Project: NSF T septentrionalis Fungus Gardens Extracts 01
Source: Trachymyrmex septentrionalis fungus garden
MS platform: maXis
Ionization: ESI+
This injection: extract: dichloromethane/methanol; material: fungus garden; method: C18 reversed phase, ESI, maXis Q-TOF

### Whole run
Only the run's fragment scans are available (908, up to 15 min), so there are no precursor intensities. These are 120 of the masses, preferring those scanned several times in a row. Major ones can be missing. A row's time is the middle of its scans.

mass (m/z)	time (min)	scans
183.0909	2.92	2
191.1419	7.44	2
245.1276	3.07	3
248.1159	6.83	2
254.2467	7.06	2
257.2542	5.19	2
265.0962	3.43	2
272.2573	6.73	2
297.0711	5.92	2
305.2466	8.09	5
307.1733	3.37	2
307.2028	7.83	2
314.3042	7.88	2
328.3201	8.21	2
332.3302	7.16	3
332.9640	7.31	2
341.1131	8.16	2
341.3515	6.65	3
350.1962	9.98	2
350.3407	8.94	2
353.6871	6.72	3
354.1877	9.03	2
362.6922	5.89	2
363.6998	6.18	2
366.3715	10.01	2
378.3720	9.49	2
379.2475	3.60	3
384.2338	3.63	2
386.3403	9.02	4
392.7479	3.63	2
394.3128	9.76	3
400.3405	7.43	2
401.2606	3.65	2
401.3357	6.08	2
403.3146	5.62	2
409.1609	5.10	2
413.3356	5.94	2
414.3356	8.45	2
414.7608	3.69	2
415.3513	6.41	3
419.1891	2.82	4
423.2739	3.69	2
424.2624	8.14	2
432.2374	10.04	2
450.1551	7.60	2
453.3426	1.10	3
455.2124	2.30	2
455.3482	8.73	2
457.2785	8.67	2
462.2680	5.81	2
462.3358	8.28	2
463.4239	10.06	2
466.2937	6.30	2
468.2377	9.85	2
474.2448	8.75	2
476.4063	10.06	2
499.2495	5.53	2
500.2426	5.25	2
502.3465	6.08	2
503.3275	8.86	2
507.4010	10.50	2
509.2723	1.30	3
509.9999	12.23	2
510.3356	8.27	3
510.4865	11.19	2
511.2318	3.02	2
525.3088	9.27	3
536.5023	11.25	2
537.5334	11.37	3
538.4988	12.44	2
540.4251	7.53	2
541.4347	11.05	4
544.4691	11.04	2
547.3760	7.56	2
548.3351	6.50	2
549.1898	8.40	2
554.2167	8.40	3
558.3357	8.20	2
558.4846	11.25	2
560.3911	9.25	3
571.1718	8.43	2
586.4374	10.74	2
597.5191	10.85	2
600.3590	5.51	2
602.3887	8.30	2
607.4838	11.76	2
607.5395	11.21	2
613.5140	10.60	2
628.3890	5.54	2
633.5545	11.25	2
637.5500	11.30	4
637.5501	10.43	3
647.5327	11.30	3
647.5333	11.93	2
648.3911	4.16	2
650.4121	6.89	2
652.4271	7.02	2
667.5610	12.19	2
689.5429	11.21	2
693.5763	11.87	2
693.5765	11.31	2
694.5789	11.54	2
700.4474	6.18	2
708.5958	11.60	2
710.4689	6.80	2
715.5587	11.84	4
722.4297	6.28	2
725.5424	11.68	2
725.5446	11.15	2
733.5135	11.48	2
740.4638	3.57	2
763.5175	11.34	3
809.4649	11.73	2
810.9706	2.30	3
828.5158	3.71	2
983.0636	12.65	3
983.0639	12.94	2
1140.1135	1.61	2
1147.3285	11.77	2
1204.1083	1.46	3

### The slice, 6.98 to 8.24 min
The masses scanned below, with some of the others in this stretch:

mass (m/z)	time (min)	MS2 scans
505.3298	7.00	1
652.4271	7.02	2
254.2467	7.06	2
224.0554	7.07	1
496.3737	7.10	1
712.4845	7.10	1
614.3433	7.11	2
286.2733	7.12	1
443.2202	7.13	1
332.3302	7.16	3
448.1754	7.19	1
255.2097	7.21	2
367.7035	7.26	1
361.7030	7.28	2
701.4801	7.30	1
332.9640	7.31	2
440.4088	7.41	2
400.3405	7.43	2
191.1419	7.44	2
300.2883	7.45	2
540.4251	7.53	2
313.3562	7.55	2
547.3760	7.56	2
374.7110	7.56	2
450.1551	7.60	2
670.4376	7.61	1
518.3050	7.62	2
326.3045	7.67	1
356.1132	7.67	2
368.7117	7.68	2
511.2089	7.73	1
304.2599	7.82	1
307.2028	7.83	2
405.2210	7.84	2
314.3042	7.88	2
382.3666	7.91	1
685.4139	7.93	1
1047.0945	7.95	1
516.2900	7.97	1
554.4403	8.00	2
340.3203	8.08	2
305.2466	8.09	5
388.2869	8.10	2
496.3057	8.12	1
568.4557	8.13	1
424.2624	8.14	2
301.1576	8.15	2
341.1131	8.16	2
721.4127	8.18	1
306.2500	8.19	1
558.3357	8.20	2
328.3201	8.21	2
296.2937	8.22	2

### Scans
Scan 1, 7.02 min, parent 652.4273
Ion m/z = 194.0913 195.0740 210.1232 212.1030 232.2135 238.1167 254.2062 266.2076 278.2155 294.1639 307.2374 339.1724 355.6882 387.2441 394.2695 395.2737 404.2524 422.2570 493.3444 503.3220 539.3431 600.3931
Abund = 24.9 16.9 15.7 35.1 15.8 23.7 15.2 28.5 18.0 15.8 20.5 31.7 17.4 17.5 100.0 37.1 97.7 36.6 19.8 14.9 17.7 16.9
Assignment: Best ion formula, uncertain: C33H58N5O8+. This ion alone may not settle the call. Confidence 0.68.
Assigned peaks:
  194.0913 C9H12N3O2+
  210.1232 C10H16N3O2+
  212.1030 C9H14N3O3+
  232.2135 C10H26N5O+
  266.2076 C11H28N3O4+
  307.2374 C18H31N2O2+
  387.2441 C14H35N4O8+
  394.2695 C21H36N3O4+
  404.2524 C22H34N3O4+
  493.3444 C31H45N2O3+
  503.3220 C27H43N4O5+
  539.3431 C27H47N4O7+

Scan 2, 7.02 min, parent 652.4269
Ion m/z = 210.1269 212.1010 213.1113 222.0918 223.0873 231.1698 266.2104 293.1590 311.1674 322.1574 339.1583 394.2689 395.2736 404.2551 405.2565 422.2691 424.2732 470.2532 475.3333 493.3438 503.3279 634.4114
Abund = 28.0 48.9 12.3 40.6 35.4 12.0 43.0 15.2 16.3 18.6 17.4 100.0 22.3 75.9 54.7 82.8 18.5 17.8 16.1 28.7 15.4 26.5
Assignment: Best ion formula, uncertain: C33H58N5O8+. This ion alone may not settle the call. Confidence 0.66.
Assigned peaks:
  210.1269 C15H16N+
  213.1113 C11H17O4+
  222.0918 C15H12NO+
  223.0873 C14H11N2O+
  231.1698 C11H23N2O3+
  266.2104 C16H28NO2+
  293.1590 C13H25O7+
  322.1574 C24H20N+
  339.1583 C21H23O4+
  394.2689 C21H36N3O4+
  404.2551 C22H34N3O4+
  475.3333 C31H43N2O2+
  493.3438 C31H45N2O3+
  503.3279 C32H43N2O3+

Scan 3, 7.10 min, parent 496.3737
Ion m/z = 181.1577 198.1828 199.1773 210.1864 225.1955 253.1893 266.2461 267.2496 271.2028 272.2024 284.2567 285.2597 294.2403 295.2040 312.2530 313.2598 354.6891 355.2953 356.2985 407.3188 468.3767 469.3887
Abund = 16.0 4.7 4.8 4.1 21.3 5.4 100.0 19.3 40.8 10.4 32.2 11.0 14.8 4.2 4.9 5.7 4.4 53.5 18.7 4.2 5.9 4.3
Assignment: Best ion formula, uncertain: C27H50N3O5+. This scan alone may not settle the call.

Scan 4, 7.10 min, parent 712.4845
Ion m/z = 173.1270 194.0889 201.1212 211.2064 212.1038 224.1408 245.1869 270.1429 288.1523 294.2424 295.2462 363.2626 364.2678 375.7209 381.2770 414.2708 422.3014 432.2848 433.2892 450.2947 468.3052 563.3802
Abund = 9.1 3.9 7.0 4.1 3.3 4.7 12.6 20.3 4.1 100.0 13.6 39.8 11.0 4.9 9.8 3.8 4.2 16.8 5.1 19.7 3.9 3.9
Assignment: Unassigned.

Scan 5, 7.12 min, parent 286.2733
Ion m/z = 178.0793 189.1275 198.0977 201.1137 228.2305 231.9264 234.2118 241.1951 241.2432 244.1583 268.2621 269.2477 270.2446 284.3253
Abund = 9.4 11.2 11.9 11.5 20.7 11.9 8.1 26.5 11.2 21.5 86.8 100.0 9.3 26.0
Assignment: The ion is C17H36NO2+. Confidence 0.99. Likely class: Fatty Acyls.
Assigned peaks:
  268.2621 C17H34NO+ loss of H2O
  269.2477 C17H33O2+ loss of NH3

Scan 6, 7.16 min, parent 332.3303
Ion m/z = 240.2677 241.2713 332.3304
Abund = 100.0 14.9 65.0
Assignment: Benzyl-dimethyl-tetradecylammonium, CCCCCCCCCCCCCC[N+](C)(C)Cc1ccccc1 or a close isomer (C23H42N, [M]+). Confidence 0.94. Likely class: Benzene and substituted derivatives.
Assigned peaks:
  240.2677 C16H34N+ loss of C7H8
  332.3304 precursor

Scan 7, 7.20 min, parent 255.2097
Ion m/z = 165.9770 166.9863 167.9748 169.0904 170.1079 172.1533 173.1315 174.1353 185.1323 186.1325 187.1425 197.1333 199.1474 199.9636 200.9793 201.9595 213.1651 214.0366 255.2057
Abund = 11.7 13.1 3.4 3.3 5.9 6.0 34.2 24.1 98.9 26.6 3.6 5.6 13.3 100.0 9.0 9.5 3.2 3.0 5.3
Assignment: Best ion formula, uncertain: C19H27+. May be an in-source fragment. Much of the strong signal is not assigned to this ion.

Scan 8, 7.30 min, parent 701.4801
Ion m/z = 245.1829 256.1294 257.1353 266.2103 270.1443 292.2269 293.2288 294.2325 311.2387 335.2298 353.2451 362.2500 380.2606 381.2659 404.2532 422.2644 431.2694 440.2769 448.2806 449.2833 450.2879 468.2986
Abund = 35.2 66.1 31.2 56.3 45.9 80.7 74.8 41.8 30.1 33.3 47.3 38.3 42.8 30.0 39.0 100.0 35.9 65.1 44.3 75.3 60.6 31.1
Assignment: Best ion formula, uncertain: C34H65N6O9+. This ion alone may not settle the call. Confidence 0.56.
Assigned peaks:
  256.1294 C11H18N3O4+
  266.2103 C16H28NO2+
  270.1443 C12H20N3O4+
  292.2269 C18H30NO2+
  293.2288 C11H29N6O3+
  294.2325 C22H30+•
  311.2387 C11H31N6O4+
  353.2451 C20H29N6+
  422.2644 C22H36N3O5+
  431.2694 C16H39N4O9+
  448.2806 C26H40O6+•

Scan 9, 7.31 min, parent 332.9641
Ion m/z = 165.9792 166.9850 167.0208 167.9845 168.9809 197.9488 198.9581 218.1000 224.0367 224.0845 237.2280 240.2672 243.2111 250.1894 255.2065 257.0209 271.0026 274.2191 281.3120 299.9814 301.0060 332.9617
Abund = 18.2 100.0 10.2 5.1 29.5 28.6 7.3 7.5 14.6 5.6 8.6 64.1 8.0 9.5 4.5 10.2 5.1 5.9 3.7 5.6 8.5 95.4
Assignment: Likely inorganic or metal-containing ion. This scan alone may not settle the call. Confidence 0.68.

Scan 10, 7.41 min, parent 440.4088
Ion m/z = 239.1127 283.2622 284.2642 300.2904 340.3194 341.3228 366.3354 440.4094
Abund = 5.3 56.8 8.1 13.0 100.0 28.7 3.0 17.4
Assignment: Best ion formula, uncertain: C27H54NO3+. This scan alone may not settle the call. Confidence 0.88.
Assigned peaks:
  283.2622 C18H35O2+
  300.2904 C18H38NO2+
  340.3194 C21H42NO2+
  440.4094 precursor

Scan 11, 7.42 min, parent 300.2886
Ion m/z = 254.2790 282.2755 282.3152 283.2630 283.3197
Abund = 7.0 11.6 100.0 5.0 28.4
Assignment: The ion is C18H38NO2+. Much of the strong signal is not assigned to this ion.

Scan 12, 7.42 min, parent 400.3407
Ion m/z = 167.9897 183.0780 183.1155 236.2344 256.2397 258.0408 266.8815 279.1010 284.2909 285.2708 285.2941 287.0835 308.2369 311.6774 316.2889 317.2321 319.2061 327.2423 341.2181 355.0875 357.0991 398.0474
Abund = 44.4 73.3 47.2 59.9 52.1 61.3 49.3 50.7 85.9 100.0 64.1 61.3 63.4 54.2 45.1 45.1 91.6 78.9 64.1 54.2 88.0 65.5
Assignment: Best ion formula, uncertain: C23H46NO4+. This scan alone may not settle the call.

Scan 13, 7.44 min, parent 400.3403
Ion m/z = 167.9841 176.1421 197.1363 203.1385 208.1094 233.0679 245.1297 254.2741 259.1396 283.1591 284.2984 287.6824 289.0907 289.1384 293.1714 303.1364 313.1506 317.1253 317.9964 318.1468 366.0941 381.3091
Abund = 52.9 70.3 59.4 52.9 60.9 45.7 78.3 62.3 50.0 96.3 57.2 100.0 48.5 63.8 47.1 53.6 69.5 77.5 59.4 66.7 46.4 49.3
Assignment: Best ion formula, uncertain: C23H46NO4+. This scan alone may not settle the call.

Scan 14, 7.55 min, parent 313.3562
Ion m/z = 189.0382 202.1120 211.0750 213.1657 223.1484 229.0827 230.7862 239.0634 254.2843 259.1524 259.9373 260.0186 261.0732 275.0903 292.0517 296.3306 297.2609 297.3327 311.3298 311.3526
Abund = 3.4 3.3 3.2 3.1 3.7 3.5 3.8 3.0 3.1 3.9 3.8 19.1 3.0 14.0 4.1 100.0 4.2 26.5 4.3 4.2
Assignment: Tentative formulas, best first: C20H45N2+, score 0.20. Losses from the precursor: NH3 to 296.3306.

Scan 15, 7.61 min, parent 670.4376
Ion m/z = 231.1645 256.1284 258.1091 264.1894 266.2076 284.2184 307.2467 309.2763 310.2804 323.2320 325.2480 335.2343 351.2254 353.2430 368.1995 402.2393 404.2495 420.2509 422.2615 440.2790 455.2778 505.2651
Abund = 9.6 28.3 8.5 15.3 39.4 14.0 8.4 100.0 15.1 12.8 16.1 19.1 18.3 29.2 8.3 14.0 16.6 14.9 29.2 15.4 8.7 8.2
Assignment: Best ion formula, uncertain: C33H60N5O9+. Confidence 0.57.
Ranked candidates for C33H59N5O9 [M+H]+:
  Stephensiolide I, CCCCCCCCCCCC(=O)NC1C(=O)NC(CO)C(=O)NC(CO)C(=O)NC(C(C)C)C(=O)NC(C(C)CC)C(=O)OC1C 24%
  not listed 76%
Assigned peaks:
  256.1284 C11H18N3O4+
  258.1091 C10H16N3O5+
  266.2076 C11H28N3O4+
  307.2467 C16H35O5+
  323.2320 C18H31N2O3+
  325.2480 C18H33N2O3+
  335.2343 C19H31N2O3+
  353.2430 C19H33N2O4+
  368.1995 C26H26NO+
  402.2393 C24H34O5+•
  404.2495 C17H34N5O6+
  422.2615 C17H36N5O7+

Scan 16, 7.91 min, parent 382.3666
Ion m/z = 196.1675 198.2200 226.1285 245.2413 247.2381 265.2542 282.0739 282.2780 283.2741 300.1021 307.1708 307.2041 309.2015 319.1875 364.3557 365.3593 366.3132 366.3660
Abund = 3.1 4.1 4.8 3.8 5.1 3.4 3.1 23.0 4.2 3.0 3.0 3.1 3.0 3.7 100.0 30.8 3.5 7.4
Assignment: C24H48NO2+; most likely C24H47NO2 as [M+H]+. No structure assigned. Confidence 0.77.
Assigned peaks:
  282.2780 C18H36NO+
  364.3557 C24H46NO+ loss of H2O

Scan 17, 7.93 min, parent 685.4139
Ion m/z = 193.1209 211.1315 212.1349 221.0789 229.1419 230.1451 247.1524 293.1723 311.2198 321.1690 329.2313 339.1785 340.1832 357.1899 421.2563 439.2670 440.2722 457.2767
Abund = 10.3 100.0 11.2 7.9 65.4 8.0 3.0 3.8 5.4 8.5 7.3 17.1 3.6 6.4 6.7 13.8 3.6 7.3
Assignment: Best ion formula, uncertain: C36H61O12+. This ion alone may not settle the call.

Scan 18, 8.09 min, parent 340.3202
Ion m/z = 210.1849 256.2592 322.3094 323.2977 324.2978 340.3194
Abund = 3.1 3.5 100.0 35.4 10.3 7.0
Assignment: C21H42NO2+; most likely C21H41NO2 as [M+H]+. No structure assigned. Confidence 0.83.
Ranked candidates for C21H41NO2 [M+H]+:
  12-hydroxy-N-propyloctadec-9-enamide, CCCCCCC(O)CC=CCCCCCCCC(=O)NCCC 11%
  N-(3-hydroxypropyl)octadec-9-enamide, CCCCCCCCC=CCCCCCCCC(=O)NCCCO 3%
  not listed 86%
Assigned peaks:
  322.3094 C21H40NO+ loss of H2O
  340.3194 precursor

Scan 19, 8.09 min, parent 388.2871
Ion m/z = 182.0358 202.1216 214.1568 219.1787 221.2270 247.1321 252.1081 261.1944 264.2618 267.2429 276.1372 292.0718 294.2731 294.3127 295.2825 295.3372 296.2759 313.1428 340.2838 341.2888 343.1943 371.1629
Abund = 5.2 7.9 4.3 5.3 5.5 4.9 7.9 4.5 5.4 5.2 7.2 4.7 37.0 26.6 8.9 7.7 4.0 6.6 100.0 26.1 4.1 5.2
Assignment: Best ion formula, uncertain: C21H42NO3S+. Confidence 0.81. Likely class: Carboxylic acids and derivatives.
Ranked candidates for C21H41NO3S [M+H]+:
  2-(octadecanoylamino)-3-sulfanylpropanoic acid, CCCCCCCCCCCCCCCCCC(=O)NC(CS)C(=O)O 14%
  Met-C16:0, CCCCCCCCCCCCCCCC(=O)NC(CCSC)C(=O)O 7%
  not listed 79%
Assigned peaks:
  221.2270 C16H29+
  340.2838 C20H38NO3+ loss of CH4S

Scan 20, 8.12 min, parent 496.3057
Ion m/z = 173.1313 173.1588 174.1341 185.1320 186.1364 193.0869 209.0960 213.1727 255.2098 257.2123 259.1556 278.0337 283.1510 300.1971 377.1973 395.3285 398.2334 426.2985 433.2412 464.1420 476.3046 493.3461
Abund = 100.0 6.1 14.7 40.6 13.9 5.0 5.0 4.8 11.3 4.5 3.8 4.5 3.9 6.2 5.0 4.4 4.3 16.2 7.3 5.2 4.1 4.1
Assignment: Best ion formula, uncertain: C30H42NO5+.

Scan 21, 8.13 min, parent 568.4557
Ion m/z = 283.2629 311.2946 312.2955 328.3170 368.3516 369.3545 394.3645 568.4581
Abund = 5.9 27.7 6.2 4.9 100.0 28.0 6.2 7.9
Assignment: C33H62NO6+; most likely C33H61NO6 as [M+H]+. No structure assigned. Confidence 0.84.
Ranked candidates for C33H61NO6 [M+H]+:
  CCCCCCCCCCCCCCCCCC(=O)OCCN1C(C)(C)CC(OC(=O)CCC(=O)O)CC1(C)C (in silico) 21%
  not listed 79%
Assigned peaks:
  283.2629 C18H35O2+
  311.2946 C20H39O2+
  368.3516 C23H46NO2+
  568.4581 precursor

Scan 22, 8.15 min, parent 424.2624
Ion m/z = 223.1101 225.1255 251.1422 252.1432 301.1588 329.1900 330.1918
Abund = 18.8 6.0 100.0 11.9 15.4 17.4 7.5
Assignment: C30H34NO+; most likely C30H30O as [M+NH4]+. No structure assigned. Confidence 0.94.
Ranked candidates for C30H30O [M+NH4]+:
  2,4,6-tris(1-phenylethyl)phenol, CC(c1ccccc1)c1cc(C(C)c2ccccc2)c(O)c(C(C)c2ccccc2)c1 29%
  2,3,6-tris(1-phenylethyl)phenol, CC(c1ccccc1)c1ccc(C(C)c2ccccc2)c(C(C)c2ccccc2)c1O 8%
  2,4,5-tris(1-phenylethyl)phenol, CC(c1ccccc1)c1cc(C(C)c2ccccc2)c(C(C)c2ccccc2)cc1O 7%
  not listed 56%
Assigned peaks:
  251.1422 C18H19O+
  301.1588 C22H21O+
  329.1900 C24H25O+ loss of C6H9N

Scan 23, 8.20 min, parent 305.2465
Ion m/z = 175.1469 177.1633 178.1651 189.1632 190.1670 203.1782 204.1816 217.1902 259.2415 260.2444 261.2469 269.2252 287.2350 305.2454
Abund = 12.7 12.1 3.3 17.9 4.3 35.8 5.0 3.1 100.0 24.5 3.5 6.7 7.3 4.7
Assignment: C20H33O2+; most likely C20H32O2 as [M+H]+. No structure assigned. This scan alone may not settle the call. Confidence 0.71.
Ranked candidates for C20H32O2 [M+H]+:
  8(14)-Abietenic acid, CC(C)C1C=C2CCC3C(C)(C(=O)O)CCCC3(C)C2CC1 16%
  CCC1(C)C=C2CCC3C(C)(C(=O)O)CCCC3(C)C2CC1 4%
  8-Abietenic acid, CC(C)C1CCC2=C(CCC3C(C)(C(=O)O)CCCC23C)C1 4%
  not listed 76%
Assigned peaks:
  177.1633 C13H21+
  189.1632 C14H21+
  259.2415 C19H31+ loss of CH2O2
  269.2252 C20H29+ loss of 2 H2O
  305.2454 precursor

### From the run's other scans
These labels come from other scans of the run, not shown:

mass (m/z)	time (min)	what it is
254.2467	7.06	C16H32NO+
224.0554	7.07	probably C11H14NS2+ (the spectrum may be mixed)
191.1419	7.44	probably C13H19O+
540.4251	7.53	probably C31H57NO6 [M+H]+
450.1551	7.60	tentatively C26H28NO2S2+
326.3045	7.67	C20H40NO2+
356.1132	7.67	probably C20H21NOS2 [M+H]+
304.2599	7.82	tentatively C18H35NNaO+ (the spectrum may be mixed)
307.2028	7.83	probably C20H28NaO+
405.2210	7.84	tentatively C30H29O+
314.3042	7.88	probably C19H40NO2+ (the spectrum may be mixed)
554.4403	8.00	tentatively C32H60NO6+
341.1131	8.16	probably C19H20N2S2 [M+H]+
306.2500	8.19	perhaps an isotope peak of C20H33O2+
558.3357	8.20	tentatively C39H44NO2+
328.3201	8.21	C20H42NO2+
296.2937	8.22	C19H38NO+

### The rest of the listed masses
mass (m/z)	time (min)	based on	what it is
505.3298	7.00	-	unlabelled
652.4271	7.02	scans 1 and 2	tentatively C33H58N5O8+
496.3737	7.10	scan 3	tentatively C27H50N3O5+
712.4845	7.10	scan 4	unlabelled
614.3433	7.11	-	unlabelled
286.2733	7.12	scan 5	C17H36NO2+
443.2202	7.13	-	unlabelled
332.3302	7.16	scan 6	Benzyl-dimethyl-tetradecylammonium or an isomer, C23H42N [M]+, usually a lab contaminant
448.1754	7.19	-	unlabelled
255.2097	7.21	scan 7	tentatively C19H27+ (the spectrum may be mixed)
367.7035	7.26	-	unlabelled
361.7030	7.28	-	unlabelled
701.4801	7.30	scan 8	tentatively C34H65N6O9+
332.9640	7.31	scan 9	probably an inorganic or metal-containing ion
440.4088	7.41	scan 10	tentatively C27H54NO3+
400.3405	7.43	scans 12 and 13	tentatively C23H46NO4+
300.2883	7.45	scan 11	probably C18H38NO2+ (the spectrum may be mixed)
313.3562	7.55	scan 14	unlabelled
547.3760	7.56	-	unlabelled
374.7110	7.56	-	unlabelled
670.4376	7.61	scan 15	tentatively C33H60N5O9+
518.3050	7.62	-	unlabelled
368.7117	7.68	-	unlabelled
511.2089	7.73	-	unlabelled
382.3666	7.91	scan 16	probably C24H47NO2 [M+H]+
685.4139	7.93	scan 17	tentatively C36H61O12+
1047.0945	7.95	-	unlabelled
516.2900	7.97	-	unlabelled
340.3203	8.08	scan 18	probably C21H41NO2 [M+H]+
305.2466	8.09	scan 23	probably C20H32O2 [M+H]+
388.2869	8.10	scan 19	tentatively C21H42NO3S+
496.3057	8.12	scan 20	tentatively C30H42NO5+
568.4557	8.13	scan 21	probably C33H61NO6 [M+H]+
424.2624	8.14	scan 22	probably C30H30O [M+NH4]+
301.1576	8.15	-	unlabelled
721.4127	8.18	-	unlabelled